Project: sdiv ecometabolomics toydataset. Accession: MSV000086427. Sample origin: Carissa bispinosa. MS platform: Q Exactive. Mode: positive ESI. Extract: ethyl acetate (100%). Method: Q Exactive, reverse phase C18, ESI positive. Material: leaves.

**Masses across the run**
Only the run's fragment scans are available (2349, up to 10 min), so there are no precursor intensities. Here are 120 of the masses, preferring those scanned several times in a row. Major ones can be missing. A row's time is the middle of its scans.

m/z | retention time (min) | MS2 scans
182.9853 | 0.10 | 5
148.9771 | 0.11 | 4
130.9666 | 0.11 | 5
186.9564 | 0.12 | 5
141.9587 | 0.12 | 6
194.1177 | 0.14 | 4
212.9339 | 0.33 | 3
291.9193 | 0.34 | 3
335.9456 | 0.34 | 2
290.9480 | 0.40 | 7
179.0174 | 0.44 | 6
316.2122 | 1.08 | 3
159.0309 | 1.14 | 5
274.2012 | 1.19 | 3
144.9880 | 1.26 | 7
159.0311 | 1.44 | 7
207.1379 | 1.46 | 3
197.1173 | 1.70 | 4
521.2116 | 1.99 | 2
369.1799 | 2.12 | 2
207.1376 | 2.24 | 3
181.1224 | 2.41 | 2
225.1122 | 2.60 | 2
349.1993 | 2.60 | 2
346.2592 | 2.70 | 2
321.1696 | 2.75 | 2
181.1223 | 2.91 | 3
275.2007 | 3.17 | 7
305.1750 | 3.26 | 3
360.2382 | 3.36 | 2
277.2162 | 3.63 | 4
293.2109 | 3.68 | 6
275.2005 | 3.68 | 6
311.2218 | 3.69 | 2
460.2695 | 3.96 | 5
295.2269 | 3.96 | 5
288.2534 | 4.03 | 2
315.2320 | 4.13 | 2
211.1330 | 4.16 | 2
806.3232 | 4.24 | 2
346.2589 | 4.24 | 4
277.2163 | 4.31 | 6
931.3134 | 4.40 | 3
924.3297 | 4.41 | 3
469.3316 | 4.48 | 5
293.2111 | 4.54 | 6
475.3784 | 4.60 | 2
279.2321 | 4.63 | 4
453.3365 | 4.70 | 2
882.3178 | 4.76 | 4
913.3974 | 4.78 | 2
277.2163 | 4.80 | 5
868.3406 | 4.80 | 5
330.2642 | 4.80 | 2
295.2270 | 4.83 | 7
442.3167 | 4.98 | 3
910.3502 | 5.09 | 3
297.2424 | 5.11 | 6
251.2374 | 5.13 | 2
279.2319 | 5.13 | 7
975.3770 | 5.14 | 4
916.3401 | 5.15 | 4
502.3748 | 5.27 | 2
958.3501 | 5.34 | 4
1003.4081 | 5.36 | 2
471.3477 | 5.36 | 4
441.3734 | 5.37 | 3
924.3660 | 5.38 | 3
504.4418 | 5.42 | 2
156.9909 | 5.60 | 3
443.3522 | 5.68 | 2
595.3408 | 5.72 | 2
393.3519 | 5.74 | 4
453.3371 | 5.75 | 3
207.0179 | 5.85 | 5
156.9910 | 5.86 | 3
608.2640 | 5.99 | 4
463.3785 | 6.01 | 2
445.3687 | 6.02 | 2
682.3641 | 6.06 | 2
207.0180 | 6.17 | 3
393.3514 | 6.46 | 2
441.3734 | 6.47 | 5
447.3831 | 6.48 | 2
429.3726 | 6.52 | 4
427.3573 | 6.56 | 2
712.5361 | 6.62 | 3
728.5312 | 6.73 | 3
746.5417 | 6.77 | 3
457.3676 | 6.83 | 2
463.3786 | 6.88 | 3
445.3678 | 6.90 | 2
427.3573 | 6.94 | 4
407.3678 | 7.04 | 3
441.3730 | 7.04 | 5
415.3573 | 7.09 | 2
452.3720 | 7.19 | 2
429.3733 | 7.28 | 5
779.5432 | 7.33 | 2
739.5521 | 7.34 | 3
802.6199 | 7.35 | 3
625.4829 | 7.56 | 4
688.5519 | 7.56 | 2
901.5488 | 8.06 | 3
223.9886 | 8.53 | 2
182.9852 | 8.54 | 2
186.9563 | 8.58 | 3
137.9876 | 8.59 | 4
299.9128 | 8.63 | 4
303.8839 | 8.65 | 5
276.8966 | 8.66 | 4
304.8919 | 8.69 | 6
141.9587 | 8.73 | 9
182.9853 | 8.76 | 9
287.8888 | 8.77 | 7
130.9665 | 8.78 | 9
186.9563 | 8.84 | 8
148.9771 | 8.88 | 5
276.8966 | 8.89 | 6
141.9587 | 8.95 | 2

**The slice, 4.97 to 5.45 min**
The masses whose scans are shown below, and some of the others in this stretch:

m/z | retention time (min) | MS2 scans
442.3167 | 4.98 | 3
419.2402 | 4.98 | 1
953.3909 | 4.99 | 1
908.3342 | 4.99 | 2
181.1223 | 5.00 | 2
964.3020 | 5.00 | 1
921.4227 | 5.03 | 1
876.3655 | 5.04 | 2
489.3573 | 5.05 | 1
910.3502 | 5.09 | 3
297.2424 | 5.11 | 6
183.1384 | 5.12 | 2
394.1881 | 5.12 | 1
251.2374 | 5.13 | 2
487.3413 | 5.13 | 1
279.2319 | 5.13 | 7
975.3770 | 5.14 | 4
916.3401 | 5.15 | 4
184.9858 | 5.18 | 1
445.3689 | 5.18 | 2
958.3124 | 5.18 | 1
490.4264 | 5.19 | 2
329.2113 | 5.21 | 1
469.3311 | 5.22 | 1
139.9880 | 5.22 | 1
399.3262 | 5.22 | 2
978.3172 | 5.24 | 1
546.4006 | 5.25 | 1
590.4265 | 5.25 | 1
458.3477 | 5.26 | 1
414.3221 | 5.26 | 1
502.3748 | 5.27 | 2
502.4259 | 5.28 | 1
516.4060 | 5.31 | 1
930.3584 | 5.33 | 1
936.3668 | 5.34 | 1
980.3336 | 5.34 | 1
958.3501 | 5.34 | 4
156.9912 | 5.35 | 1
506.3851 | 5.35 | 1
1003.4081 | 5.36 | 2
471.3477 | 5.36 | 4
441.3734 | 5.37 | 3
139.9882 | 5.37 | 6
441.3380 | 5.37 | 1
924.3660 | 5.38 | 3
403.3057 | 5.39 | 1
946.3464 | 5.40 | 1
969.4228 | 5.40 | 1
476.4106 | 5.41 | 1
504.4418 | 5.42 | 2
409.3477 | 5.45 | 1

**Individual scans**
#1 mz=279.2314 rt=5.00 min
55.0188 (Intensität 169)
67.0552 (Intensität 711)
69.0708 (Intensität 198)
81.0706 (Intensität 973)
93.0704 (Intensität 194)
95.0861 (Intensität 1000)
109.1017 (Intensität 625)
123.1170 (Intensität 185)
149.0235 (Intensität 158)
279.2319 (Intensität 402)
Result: Ion formula C18H31O2+; adduct and structure open. Likely class: Fatty Acyls.
Annotated peaks:
  279.2319 C18H31O2+ precursor
  123.1170 C9H15+
  109.1017 C8H13+
  95.0861 C7H11+
  93.0704 C7H9+
  81.0706 C6H9+
  69.0708 C5H9+
  67.0552 C5H7+
  55.0188 C3H3O+

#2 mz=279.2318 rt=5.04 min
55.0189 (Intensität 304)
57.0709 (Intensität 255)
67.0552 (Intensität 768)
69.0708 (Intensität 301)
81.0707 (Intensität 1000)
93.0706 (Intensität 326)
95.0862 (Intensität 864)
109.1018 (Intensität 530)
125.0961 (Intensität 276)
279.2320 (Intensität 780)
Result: Ion formula C18H31O2+; adduct and structure open. Likely class: Fatty Acyls.
Annotated peaks:
  279.2320 C18H31O2+ precursor
  125.0961 C8H13O+
  109.1018 C8H13+
  95.0862 C7H11+
  93.0706 C7H9+
  81.0707 C6H9+
  69.0708 C5H9+
  67.0552 C5H7+
  57.0709 C4H9+
  55.0189 C3H3O+

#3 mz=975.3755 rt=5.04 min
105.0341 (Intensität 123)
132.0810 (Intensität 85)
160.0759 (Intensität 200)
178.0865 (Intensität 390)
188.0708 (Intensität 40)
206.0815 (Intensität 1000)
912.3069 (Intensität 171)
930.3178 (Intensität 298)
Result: Mass differences fit C2H7N to 930.3178. Small ions: 132.0810 C9H10N+. No confident formula. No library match.

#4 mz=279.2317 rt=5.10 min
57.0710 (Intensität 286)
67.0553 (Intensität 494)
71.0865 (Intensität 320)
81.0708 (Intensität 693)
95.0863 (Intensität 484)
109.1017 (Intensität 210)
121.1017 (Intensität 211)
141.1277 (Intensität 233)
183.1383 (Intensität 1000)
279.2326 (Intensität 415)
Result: Ion formula C18H31O2+; adduct and structure open. Likely class: Fatty Acyls.
Annotated peaks:
  279.2326 C18H31O2+ precursor
  183.1383 C11H19O2+ (loss of C7H12)
  141.1277 C9H17O+
  121.1017 C9H13+
  109.1017 C8H13+
  95.0863 C7H11+
  81.0708 C6H9+
  71.0865 C5H11+
  67.0553 C5H7+
  57.0710 C4H9+

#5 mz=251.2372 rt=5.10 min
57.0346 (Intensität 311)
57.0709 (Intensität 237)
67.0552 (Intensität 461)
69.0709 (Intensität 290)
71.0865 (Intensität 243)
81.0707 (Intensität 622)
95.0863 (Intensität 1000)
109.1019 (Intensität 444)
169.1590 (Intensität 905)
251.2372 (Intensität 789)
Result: Ion formula C17H31O+; adduct and structure open. Likely class: Organooxygen compounds.
Annotated peaks:
  251.2372 C17H31O+ precursor
  169.1590 C11H21O+ (loss of C6H10)
  109.1019 C8H13+
  95.0863 C7H11+
  81.0707 C6H9+
  71.0865 C5H11+
  69.0709 C5H9+
  67.0552 C5H7+
  57.0709 C4H9+
  57.0346 C3H5O+

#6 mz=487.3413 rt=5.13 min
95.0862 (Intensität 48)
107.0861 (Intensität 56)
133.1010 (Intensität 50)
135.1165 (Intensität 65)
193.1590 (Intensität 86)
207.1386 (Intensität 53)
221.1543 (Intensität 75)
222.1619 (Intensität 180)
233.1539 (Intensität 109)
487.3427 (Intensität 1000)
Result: Ion C30H47O5+, likely [M+H]+ of C30H46O5; structure open.
Annotated peaks:
  487.3427 C30H47O5+ precursor
  233.1539 C15H21O2+
  222.1619 C14H22O2+•
  221.1543 C14H21O2+
  207.1386 C13H19O2+
  193.1590 C13H21O+
  135.1165 C10H15+
  133.1010 C10H13+
  107.0861 C8H11+
  95.0862 C7H11+

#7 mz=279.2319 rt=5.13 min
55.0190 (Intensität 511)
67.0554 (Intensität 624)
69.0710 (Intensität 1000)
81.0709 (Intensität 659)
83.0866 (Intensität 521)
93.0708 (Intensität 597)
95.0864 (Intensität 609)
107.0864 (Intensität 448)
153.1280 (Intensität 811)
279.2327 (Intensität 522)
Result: Ion formula C18H31O2+; adduct and structure open. Likely class: Fatty Acyls.
Annotated peaks:
  279.2327 C18H31O2+ precursor
  153.1280 C10H17O+
  107.0864 C8H11+
  95.0864 C7H11+
  93.0708 C7H9+
  83.0866 C6H11+
  81.0709 C6H9+
  69.0710 C5H9+
  67.0554 C5H7+
  55.0190 C3H3O+

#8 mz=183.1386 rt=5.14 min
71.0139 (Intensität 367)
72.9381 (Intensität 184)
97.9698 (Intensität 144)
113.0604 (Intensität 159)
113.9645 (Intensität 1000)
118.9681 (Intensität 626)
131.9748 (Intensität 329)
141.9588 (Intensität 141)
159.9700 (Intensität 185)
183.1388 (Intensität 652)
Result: Ion formula C11H19O2+; adduct and structure open. This scan alone may not settle the call. Some main peaks are unassigned, so the spectrum may be mixed.

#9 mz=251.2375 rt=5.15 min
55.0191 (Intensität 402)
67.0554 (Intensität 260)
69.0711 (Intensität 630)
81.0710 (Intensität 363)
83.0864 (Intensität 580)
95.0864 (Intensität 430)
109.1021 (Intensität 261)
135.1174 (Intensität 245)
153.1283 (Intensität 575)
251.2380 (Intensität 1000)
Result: Ion C17H31O+, likely [M+H]+ of C17H30O; structure open. Likely class: Organooxygen compounds.
Ranked candidates for C17H30O [M+H]+:
  11% CCCCCCCCC(=O)C=CC1CCCCC1 (in silico)
  89% not listed
Annotated peaks:
  251.2380 C17H31O+ precursor
  153.1283 C10H17O+ (loss of C7H14)
  135.1174 C10H15+
  109.1021 C8H13+
  95.0864 C7H11+
  83.0864 C6H11+
  81.0710 C6H9+
  69.0711 C5H9+
  67.0554 C5H7+

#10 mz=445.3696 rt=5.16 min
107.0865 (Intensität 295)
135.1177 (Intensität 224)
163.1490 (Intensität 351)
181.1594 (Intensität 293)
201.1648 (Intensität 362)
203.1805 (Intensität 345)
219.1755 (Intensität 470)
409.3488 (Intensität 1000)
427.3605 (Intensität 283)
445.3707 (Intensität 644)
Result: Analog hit: Panaxadiol | CC1(C)CCCC(C)(C2CCC3(C)C2C(O)CC2C4(C)CCC(O)C(C)(C)C4CCC23C)O1 | [M+H-H2O]+ | delta +1.9793 | +O -CH2. Ion formula C29H49O3+. The scaffold is a hypothesis.
Annotated peaks:
  445.3707 C29H49O3+ precursor
  409.3488 C29H45O+ (loss of 2 H2O)
  219.1755 C15H23O+
  203.1805 C15H23+
  201.1648 C15H21+
  163.1490 C12H19+
  135.1177 C10H15+
  107.0865 C8H11+

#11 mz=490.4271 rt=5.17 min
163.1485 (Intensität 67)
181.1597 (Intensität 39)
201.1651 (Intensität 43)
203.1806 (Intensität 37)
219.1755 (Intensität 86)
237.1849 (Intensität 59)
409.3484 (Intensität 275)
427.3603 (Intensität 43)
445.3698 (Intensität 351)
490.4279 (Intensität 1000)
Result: Ion formula C31H56NO3+; adduct and structure open.
Annotated peaks:
  490.4279 C31H56NO3+ precursor
  445.3698 C29H49O3+ (loss of C2H7N)
  427.3603 C29H47O2+
  409.3484 C29H45O+
  237.1849 C15H25O2+
  219.1755 C15H23O+
  203.1806 C15H23+
  201.1651 C15H21+
  181.1597 C12H21O+
  163.1485 C12H19+

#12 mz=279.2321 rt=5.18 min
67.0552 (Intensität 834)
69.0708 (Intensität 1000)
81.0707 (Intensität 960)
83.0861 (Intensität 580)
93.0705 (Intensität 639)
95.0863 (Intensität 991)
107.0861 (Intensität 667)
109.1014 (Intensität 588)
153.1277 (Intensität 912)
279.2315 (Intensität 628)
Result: Ion formula C18H31O2+; adduct and structure open. Likely class: Fatty Acyls.
Annotated peaks:
  279.2315 C18H31O2+ precursor
  153.1277 C10H17O+
  109.1014 C8H13+
  107.0861 C8H11+
  95.0863 C7H11+
  93.0705 C7H9+
  83.0861 C6H11+
  81.0707 C6H9+
  69.0708 C5H9+
  67.0552 C5H7+

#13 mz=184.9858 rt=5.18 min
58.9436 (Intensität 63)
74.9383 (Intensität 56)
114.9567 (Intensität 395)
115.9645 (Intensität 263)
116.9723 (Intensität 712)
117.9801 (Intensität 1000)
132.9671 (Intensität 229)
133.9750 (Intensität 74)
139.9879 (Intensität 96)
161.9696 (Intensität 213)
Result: Likely inorganic or metal-containing ion.

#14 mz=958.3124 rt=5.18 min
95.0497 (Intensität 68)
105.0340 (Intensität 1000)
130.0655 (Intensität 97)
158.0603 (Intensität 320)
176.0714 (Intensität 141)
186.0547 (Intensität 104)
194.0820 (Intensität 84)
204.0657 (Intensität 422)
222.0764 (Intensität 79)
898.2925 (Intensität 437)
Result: Mass differences fit C2H4O2 to 898.2925. Small ions: 130.0655 C9H8N+, 95.0497 C6H7O+. No confident formula. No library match.

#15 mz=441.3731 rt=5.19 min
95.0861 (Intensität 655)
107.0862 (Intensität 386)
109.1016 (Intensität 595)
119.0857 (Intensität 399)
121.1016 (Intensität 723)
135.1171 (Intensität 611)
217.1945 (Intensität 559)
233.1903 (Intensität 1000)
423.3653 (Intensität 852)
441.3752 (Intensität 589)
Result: Ion C30H49O2+, likely [M+H]+ of C30H48O2; structure open. Likely class: Prenol lipids.
Annotated peaks:
  441.3752 C30H49O2+ precursor
  423.3653 C30H47O+ (loss of H2O)
  233.1903 C16H25O+
  135.1171 C10H15+
  121.1016 C9H13+
  119.0857 C9H11+
  109.1016 C8H13+
  107.0862 C8H11+
  95.0861 C7H11+

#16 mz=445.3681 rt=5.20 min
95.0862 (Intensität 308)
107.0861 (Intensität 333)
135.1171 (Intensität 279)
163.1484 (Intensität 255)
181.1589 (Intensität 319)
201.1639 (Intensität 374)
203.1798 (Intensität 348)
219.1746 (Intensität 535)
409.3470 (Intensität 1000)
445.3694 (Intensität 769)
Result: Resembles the [M+H-H2O]+ spectrum of Panaxadiol (CC1(C)CCCC(C)(C2CCC3(C)C2C(O)CC2C4(C)CCC(O)C(C)(C)C4CCC23C)O1, m/z 443.3884); the precursor differs by +O -CH2. That gives C29H49O3+. Treat the relationship as a lead only.
Annotated peaks:
  445.3694 C29H49O3+ precursor
  409.3470 C29H45O+ (loss of 2 H2O)
  219.1746 C15H23O+
  203.1798 C15H23+
  201.1639 C15H21+
  163.1484 C12H19+
  135.1171 C10H15+
  107.0861 C8H11+
  95.0862 C7H11+

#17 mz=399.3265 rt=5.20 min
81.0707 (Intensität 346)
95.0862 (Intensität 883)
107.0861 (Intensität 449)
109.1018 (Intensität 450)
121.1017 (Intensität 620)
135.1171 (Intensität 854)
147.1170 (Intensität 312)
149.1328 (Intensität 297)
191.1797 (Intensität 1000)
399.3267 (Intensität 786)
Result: Ion formula C27H43O2+; adduct and structure open. Likely class: Steroids and steroid derivatives.
Ranked candidates for C27H44O3 [M+H-H2O]+:
  19% 3-Epicabraleahydroxylactone, CC1(C2CCC3(C)C2CCC2C4(C)CCC(O)C(C)(C)C4CCC23C)CCC(=O)O1
  81% not listed
Annotated peaks:
  399.3267 C27H43O2+ precursor
  191.1797 C14H23+
  149.1328 C11H17+
  147.1170 C11H15+
  135.1171 C10H15+
  121.1017 C9H13+
  109.1018 C8H13+
  107.0861 C8H11+
  95.0862 C7H11+
  81.0707 C6H9+

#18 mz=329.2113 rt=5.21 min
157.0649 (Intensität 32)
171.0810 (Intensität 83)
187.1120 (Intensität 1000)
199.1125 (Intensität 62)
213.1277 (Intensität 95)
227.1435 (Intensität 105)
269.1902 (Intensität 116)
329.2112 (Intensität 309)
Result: Ion formula C21H29O3+; adduct and structure open. Likely class: Prenol lipids.
Annotated peaks:
  329.2112 C21H29O3+ precursor
  269.1902 C19H25O+ (loss of C2H4O2)
  227.1435 C16H19O+
  213.1277 C15H17O+
  199.1125 C14H15O+
  187.1120 C13H15O+
  171.0810 C12H11O+

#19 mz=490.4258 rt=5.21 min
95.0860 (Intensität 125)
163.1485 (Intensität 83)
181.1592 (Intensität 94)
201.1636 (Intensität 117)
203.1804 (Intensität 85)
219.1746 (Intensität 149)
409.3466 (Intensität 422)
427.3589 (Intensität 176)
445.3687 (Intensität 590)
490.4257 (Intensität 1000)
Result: Ion formula C31H56NO3+; adduct and structure open.
Annotated peaks:
  490.4257 C31H56NO3+ precursor
  445.3687 C29H49O3+ (loss of C2H7N)
  427.3589 C29H47O2+
  409.3466 C29H45O+
  219.1746 C15H23O+
  203.1804 C15H23+
  201.1636 C15H21+
  181.1592 C12H21O+
  163.1485 C12H19+
  95.0860 C7H11+

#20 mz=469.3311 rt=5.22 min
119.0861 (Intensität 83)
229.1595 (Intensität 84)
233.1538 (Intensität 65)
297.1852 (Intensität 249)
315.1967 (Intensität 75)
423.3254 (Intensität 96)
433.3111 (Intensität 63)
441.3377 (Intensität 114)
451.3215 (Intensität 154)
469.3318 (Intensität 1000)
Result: Ion formula C30H45O4+; adduct and structure open.
Annotated peaks:
  469.3318 C30H45O4+ precursor
  451.3215 C30H43O3+ (loss of H2O)
  441.3377 C29H45O3+ (loss of CO)
  433.3111 C30H41O2+ (loss of 2 H2O)
  423.3254 C29H43O2+ (loss of CH2O2)
  315.1967 C20H27O3+
  297.1852 C20H25O2+
  233.1538 C15H21O2+
  229.1595 C16H21O+
  119.0861 C9H11+

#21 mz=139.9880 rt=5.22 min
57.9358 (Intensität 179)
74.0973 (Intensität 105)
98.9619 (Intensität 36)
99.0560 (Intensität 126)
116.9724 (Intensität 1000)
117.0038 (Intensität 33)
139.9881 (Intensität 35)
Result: Likely inorganic or metal-containing ion. This scan alone may not settle the call.

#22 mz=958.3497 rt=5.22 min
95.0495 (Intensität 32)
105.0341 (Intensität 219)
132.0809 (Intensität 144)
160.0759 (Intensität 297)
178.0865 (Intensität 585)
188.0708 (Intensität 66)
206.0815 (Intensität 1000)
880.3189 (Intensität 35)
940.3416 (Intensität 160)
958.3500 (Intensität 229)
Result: Mass differences fit H2O to 940.3416. Small ions: 132.0809 C9H10N+. No confident formula. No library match.

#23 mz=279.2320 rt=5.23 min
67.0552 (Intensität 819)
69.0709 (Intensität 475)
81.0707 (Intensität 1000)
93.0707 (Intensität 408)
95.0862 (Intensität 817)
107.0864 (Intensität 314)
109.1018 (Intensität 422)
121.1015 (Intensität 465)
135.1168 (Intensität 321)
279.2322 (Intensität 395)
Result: Ion formula C18H31O2+; adduct and structure open. Likely class: Fatty Acyls.
Annotated peaks:
  279.2322 C18H31O2+ precursor
  135.1168 C10H15+
  121.1015 C9H13+
  109.1018 C8H13+
  107.0864 C8H11+
  95.0862 C7H11+
  93.0707 C7H9+
  81.0707 C6H9+
  69.0709 C5H9+
  67.0552 C5H7+

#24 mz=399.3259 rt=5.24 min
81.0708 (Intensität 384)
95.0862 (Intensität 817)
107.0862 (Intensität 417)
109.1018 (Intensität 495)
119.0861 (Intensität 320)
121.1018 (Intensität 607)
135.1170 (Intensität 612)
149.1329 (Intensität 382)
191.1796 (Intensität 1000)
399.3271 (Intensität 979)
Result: Ion formula C27H43O2+; adduct and structure open. Likely class: Steroids and steroid derivatives.
Ranked candidates for C27H44O3 [M+H-H2O]+:
  19% 3-Epicabraleahydroxylactone, CC1(C2CCC3(C)C2CCC2C4(C)CCC(O)C(C)(C)C4CCC23C)CCC(=O)O1
  81% not listed
Annotated peaks:
  399.3271 C27H43O2+ precursor
  191.1796 C14H23+
  149.1329 C11H17+
  135.1170 C10H15+
  121.1018 C9H13+
  119.0861 C9H11+
  109.1018 C8H13+
  107.0862 C8H11+
  95.0862 C7H11+
  81.0708 C6H9+

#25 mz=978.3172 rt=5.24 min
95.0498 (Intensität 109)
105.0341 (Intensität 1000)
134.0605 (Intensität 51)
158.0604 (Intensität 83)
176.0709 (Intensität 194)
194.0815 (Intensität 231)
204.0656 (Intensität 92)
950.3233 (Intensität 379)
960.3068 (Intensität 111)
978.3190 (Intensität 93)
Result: Mass differences fit H2O to 960.3068, CO to 950.3233. Small ions: 95.0498 C6H7O+. No confident formula. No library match.

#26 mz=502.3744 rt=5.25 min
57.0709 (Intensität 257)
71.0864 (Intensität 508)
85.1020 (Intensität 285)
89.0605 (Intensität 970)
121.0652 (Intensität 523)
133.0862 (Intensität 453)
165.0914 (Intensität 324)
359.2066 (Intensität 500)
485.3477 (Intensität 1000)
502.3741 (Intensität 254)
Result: Ion C27H52NO7+, likely [M+NH4]+ of C27H48O7; structure open. Likely class: Benzene and substituted derivatives.
Ranked candidates for C27H48O7 [M+NH4]+:
  21% CCCCCCC(C)(C)c1ccc(OCCOCCOCCOCCOCCOCCO)cc1
  14% CCCCCCCCCc1ccc(OCCOCCOCCOCCOCCOCCO)cc1
  65% not listed
Annotated peaks:
  502.3741 C27H52NO7+ precursor
  485.3477 C27H49O7+ (loss of NH3)
  359.2066 C18H31O7+
  165.0914 C10H13O2+
  121.0652 C8H9O+
  85.1020 C6H13+
  71.0864 C5H11+
  57.0709 C4H9+

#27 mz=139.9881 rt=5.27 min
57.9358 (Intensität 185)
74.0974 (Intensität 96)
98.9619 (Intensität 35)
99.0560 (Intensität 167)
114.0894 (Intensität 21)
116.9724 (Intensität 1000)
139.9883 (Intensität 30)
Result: Likely inorganic or metal-containing ion. This scan alone may not settle the call.

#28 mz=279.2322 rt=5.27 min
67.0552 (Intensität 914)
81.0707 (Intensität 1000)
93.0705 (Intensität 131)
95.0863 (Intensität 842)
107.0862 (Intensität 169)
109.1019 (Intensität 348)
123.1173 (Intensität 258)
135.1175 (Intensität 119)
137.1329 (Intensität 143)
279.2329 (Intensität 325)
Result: Ion formula C18H31O2+; adduct and structure open. Likely class: Fatty Acyls.
Annotated peaks:
  279.2329 C18H31O2+ precursor
  137.1329 C10H17+
  135.1175 C10H15+
  123.1173 C9H15+
  109.1019 C8H13+
  107.0862 C8H11+
  95.0863 C7H11+
  93.0705 C7H9+
  81.0707 C6H9+
  67.0552 C5H7+

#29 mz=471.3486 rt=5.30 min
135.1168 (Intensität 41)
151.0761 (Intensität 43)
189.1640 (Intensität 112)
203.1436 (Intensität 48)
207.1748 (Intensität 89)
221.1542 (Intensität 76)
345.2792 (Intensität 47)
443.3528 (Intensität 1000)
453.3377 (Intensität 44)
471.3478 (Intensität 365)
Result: Ion C30H47O4+, likely [M+H]+ of C30H46O4; structure open.
Annotated peaks:
  471.3478 C30H47O4+ precursor
  453.3377 C30H45O3+ (loss of H2O)
  443.3528 C29H47O3+ (loss of CO)
  345.2792 C23H37O2+
  221.1542 C14H21O2+
  207.1748 C14H23O+
  203.1436 C14H19O+
  189.1640 C14H21+
  151.0761 C9H11O2+
  135.1168 C10H15+

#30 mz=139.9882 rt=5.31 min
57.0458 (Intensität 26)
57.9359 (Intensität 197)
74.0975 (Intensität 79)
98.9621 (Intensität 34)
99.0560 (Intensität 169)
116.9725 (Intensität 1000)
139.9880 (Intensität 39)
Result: Likely inorganic or metal-containing ion. This scan alone may not settle the call.

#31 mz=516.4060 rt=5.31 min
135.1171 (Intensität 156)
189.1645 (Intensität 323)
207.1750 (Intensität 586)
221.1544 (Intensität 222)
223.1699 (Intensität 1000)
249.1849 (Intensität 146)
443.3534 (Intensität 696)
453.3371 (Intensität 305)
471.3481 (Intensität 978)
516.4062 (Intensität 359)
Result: Best ion formula, uncertain: C32H54NO4+. This scan alone may not settle the call.
Annotated peaks:
  516.4062 C32H54NO4+ precursor
  471.3481 C30H47O4+ (loss of C2H7N)
  453.3371 C30H45O3+
  443.3534 C29H47O3+ (loss of C3H7NO)
  249.1849 C16H25O2+
  223.1699 C14H23O2+
  221.1544 C14H21O2+
  207.1750 C14H23O+
  189.1645 C14H21+
  135.1171 C10H15+

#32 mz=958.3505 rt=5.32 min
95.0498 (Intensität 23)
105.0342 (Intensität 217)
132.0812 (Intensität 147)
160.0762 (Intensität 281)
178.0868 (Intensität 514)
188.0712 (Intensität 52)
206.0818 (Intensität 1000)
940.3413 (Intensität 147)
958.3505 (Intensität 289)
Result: Mass differences fit H2O to 940.3413. Small ions: 132.0812 C9H10N+. No confident formula. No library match.

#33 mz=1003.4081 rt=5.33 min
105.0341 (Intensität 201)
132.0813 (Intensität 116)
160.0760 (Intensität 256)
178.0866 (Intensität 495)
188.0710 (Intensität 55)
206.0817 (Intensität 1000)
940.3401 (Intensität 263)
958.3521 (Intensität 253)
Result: Ion C52H63N2O18+, likely [M+NH4]+ of C52H59NO18; structure open. Likely class: Prenol lipids.
Ranked candidates for C52H59NO18 [M+NH4]+:
  14% 7-Xylosyltaxol, CC(=O)OC1C(=O)C2(C)C(OC3OCC(O)C(O)C3O)CC3OCC3(OC(C)=O)C2C(OC(=O)c2ccccc2)C2(O)CC(OC(=O)C(O)C(NC(=O)c3ccccc3)c3ccccc3)C(C)=C1C2(C)C
  86% not listed
Annotated peaks:
  958.3521 C50H56NO18+ (loss of C2H7N)
  940.3401 C50H54NO17+
  206.0817 C11H12NO3+
  188.0710 C11H10NO2+
  178.0866 C10H12NO2+
  160.0760 C10H10NO+
  132.0813 C9H10N+
  105.0341 C7H5O+

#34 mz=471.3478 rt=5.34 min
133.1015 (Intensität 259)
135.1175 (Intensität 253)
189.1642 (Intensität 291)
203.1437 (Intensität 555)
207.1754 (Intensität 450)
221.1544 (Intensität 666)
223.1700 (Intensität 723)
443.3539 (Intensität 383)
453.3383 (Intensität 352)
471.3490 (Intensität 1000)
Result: Ion formula C30H47O4+; adduct and structure open. Likely class: Prenol lipids.
Annotated peaks:
  471.3490 C30H47O4+ precursor
  453.3383 C30H45O3+ (loss of H2O)
  443.3539 C29H47O3+ (loss of CO)
  223.1700 C14H23O2+
  221.1544 C14H21O2+
  207.1754 C14H23O+
  203.1437 C14H19O+
  189.1642 C14H21+
  135.1175 C10H15+
  133.1015 C10H13+

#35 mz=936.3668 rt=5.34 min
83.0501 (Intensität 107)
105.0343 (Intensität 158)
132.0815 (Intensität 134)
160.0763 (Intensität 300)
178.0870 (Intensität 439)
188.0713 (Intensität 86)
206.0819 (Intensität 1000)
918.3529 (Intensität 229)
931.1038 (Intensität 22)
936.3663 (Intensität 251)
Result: Small ions: 132.0815 C9H10N+, 83.0501 C5H7O+. No confident formula. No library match.

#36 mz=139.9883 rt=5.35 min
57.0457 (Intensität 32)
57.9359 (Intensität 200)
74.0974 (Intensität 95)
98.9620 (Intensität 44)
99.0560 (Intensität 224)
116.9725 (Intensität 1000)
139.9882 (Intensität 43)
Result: Likely inorganic or metal-containing ion. This scan alone may not settle the call.

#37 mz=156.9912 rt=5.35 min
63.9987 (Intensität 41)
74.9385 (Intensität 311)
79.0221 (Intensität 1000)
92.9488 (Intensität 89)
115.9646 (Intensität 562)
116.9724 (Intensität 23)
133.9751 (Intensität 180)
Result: Likely inorganic or metal-containing ion.

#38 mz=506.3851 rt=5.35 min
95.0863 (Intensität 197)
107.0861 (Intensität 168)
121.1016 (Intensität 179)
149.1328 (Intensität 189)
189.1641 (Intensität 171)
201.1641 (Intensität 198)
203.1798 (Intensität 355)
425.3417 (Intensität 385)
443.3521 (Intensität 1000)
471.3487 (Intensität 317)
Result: Ion formula C30H52NO5+; adduct and structure open.
Annotated peaks:
  471.3487 C30H47O4+ (loss of H2O + NH3)
  443.3521 C29H47O3+ (loss of CH5NO2)
  425.3417 C29H45O2+
  203.1798 C15H23+
  201.1641 C15H21+
  189.1641 C14H21+
  149.1328 C11H17+
  121.1016 C9H13+
  107.0861 C8H11+
  95.0863 C7H11+

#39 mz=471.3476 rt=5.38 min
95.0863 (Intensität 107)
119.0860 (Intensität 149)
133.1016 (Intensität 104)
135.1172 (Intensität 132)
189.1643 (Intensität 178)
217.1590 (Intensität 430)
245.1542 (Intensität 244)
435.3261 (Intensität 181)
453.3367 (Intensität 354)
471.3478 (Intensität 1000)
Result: Ion formula C30H47O4+; adduct and structure open.
Annotated peaks:
  471.3478 C30H47O4+ precursor
  453.3367 C30H45O3+ (loss of H2O)
  435.3261 C30H43O2+ (loss of 2 H2O)
  245.1542 C16H21O2+
  217.1590 C15H21O+
  189.1643 C14H21+
  135.1172 C10H15+
  133.1016 C10H13+
  119.0860 C9H11+
  95.0863 C7H11+

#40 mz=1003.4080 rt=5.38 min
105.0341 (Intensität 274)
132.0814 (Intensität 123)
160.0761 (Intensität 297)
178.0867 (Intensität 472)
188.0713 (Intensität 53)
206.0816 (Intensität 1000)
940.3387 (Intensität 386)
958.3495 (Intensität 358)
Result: Ion C52H63N2O18+, likely [M+NH4]+ of C52H59NO18; structure open. Likely class: Prenol lipids.
Ranked candidates for C52H59NO18 [M+NH4]+:
  14% 7-Xylosyltaxol, CC(=O)OC1C(=O)C2(C)C(OC3OCC(O)C(O)C3O)CC3OCC3(OC(C)=O)C2C(OC(=O)c2ccccc2)C2(O)CC(OC(=O)C(O)C(NC(=O)c3ccccc3)c3ccccc3)C(C)=C1C2(C)C
  86% not listed
Annotated peaks:
  958.3495 C50H56NO18+ (loss of C2H7N)
  940.3387 C50H54NO17+
  206.0816 C11H12NO3+
  188.0713 C11H10NO2+
  178.0867 C10H12NO2+
  160.0761 C10H10NO+
  132.0814 C9H10N+
  105.0341 C7H5O+

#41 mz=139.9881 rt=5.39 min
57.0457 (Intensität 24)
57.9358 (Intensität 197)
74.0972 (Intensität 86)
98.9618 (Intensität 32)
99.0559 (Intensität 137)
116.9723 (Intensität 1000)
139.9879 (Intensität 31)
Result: Likely inorganic or metal-containing ion. This scan alone may not settle the call.

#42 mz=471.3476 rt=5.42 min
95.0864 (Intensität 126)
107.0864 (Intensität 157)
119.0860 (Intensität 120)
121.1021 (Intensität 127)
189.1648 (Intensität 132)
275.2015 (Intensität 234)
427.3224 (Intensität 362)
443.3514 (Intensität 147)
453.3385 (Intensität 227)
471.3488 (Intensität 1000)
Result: Ion formula C30H47O4+; adduct and structure open.
Annotated peaks:
  471.3488 C30H47O4+ precursor
  453.3385 C30H45O3+ (loss of H2O)
  427.3224 C28H43O3+ (loss of C2H4O)
  275.2015 C18H27O2+
  189.1648 C14H21+
  121.1021 C9H13+
  119.0860 C9H11+
  107.0864 C8H11+
  95.0864 C7H11+

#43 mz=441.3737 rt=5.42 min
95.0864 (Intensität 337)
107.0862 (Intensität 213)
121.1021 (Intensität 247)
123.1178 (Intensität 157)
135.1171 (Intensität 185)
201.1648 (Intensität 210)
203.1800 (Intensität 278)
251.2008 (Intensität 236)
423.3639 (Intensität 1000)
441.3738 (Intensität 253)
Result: Ion formula C30H49O2+; adduct and structure open. Likely class: Prenol lipids.
Annotated peaks:
  441.3738 C30H49O2+ precursor
  423.3639 C30H47O+ (loss of H2O)
  251.2008 C16H27O2+
  203.1800 C15H23+
  201.1648 C15H21+
  135.1171 C10H15+
  123.1178 C9H15+
  121.1021 C9H13+
  107.0862 C8H11+
  95.0864 C7H11+

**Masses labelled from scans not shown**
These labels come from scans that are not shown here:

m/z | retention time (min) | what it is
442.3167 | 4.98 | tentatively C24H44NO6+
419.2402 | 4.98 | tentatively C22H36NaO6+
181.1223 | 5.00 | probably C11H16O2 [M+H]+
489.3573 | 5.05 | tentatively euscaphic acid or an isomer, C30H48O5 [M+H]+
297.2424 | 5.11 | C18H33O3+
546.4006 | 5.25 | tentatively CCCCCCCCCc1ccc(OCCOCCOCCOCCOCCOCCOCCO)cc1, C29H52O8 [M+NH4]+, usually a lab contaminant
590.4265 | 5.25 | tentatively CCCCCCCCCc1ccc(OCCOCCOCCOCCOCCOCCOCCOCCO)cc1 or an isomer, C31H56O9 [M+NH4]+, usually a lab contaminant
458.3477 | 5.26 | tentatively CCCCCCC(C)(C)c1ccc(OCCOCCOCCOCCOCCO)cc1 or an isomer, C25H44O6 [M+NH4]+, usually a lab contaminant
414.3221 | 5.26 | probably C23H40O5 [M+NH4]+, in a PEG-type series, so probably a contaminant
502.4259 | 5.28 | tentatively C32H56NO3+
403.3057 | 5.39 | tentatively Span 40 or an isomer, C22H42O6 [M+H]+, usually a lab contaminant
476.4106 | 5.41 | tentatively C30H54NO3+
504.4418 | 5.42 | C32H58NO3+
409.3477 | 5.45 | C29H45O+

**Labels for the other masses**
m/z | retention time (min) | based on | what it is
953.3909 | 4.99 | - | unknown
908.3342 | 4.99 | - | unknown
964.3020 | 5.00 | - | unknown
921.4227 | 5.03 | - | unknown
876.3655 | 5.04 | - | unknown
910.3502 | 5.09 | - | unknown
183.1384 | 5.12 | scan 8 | probably C11H19O2+ (the spectrum may be mixed)
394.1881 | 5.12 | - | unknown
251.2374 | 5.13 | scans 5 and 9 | probably C17H30O [M+H]+
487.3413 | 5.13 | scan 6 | probably C30H46O5 [M+H]+
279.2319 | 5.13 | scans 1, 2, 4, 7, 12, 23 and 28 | C18H31O2+
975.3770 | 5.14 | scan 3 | unknown
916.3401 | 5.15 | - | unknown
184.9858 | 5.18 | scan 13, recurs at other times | probably an inorganic or metal-containing ion (perhaps background, or a peak's tail)
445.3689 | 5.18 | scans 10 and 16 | C29H49O3+
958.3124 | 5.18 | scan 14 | unknown
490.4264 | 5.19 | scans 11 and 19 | C31H56NO3+
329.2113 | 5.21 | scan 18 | C21H29O3+
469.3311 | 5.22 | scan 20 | C30H45O4+
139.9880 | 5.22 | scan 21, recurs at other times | probably an inorganic or metal-containing ion (perhaps background, or a peak's tail)
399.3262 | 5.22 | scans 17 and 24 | C27H43O2+
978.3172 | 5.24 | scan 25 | unknown
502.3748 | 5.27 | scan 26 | probably C27H48O7 [M+NH4]+, in a PEG-type series, so probably a contaminant
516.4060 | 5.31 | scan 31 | tentatively C32H54NO4+
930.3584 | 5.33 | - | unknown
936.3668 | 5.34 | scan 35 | unknown
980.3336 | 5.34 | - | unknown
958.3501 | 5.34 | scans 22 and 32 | unknown
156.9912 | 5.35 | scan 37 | probably an inorganic or metal-containing ion
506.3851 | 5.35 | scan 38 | C30H52NO5+
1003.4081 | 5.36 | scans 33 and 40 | probably C52H59NO18 [M+NH4]+
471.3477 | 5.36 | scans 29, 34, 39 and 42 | probably C30H46O4 [M+H]+
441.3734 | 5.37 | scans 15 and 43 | probably C30H48O2 [M+H]+
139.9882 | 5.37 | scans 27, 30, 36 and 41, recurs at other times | probably an inorganic or metal-containing ion (perhaps background, or a peak's tail)
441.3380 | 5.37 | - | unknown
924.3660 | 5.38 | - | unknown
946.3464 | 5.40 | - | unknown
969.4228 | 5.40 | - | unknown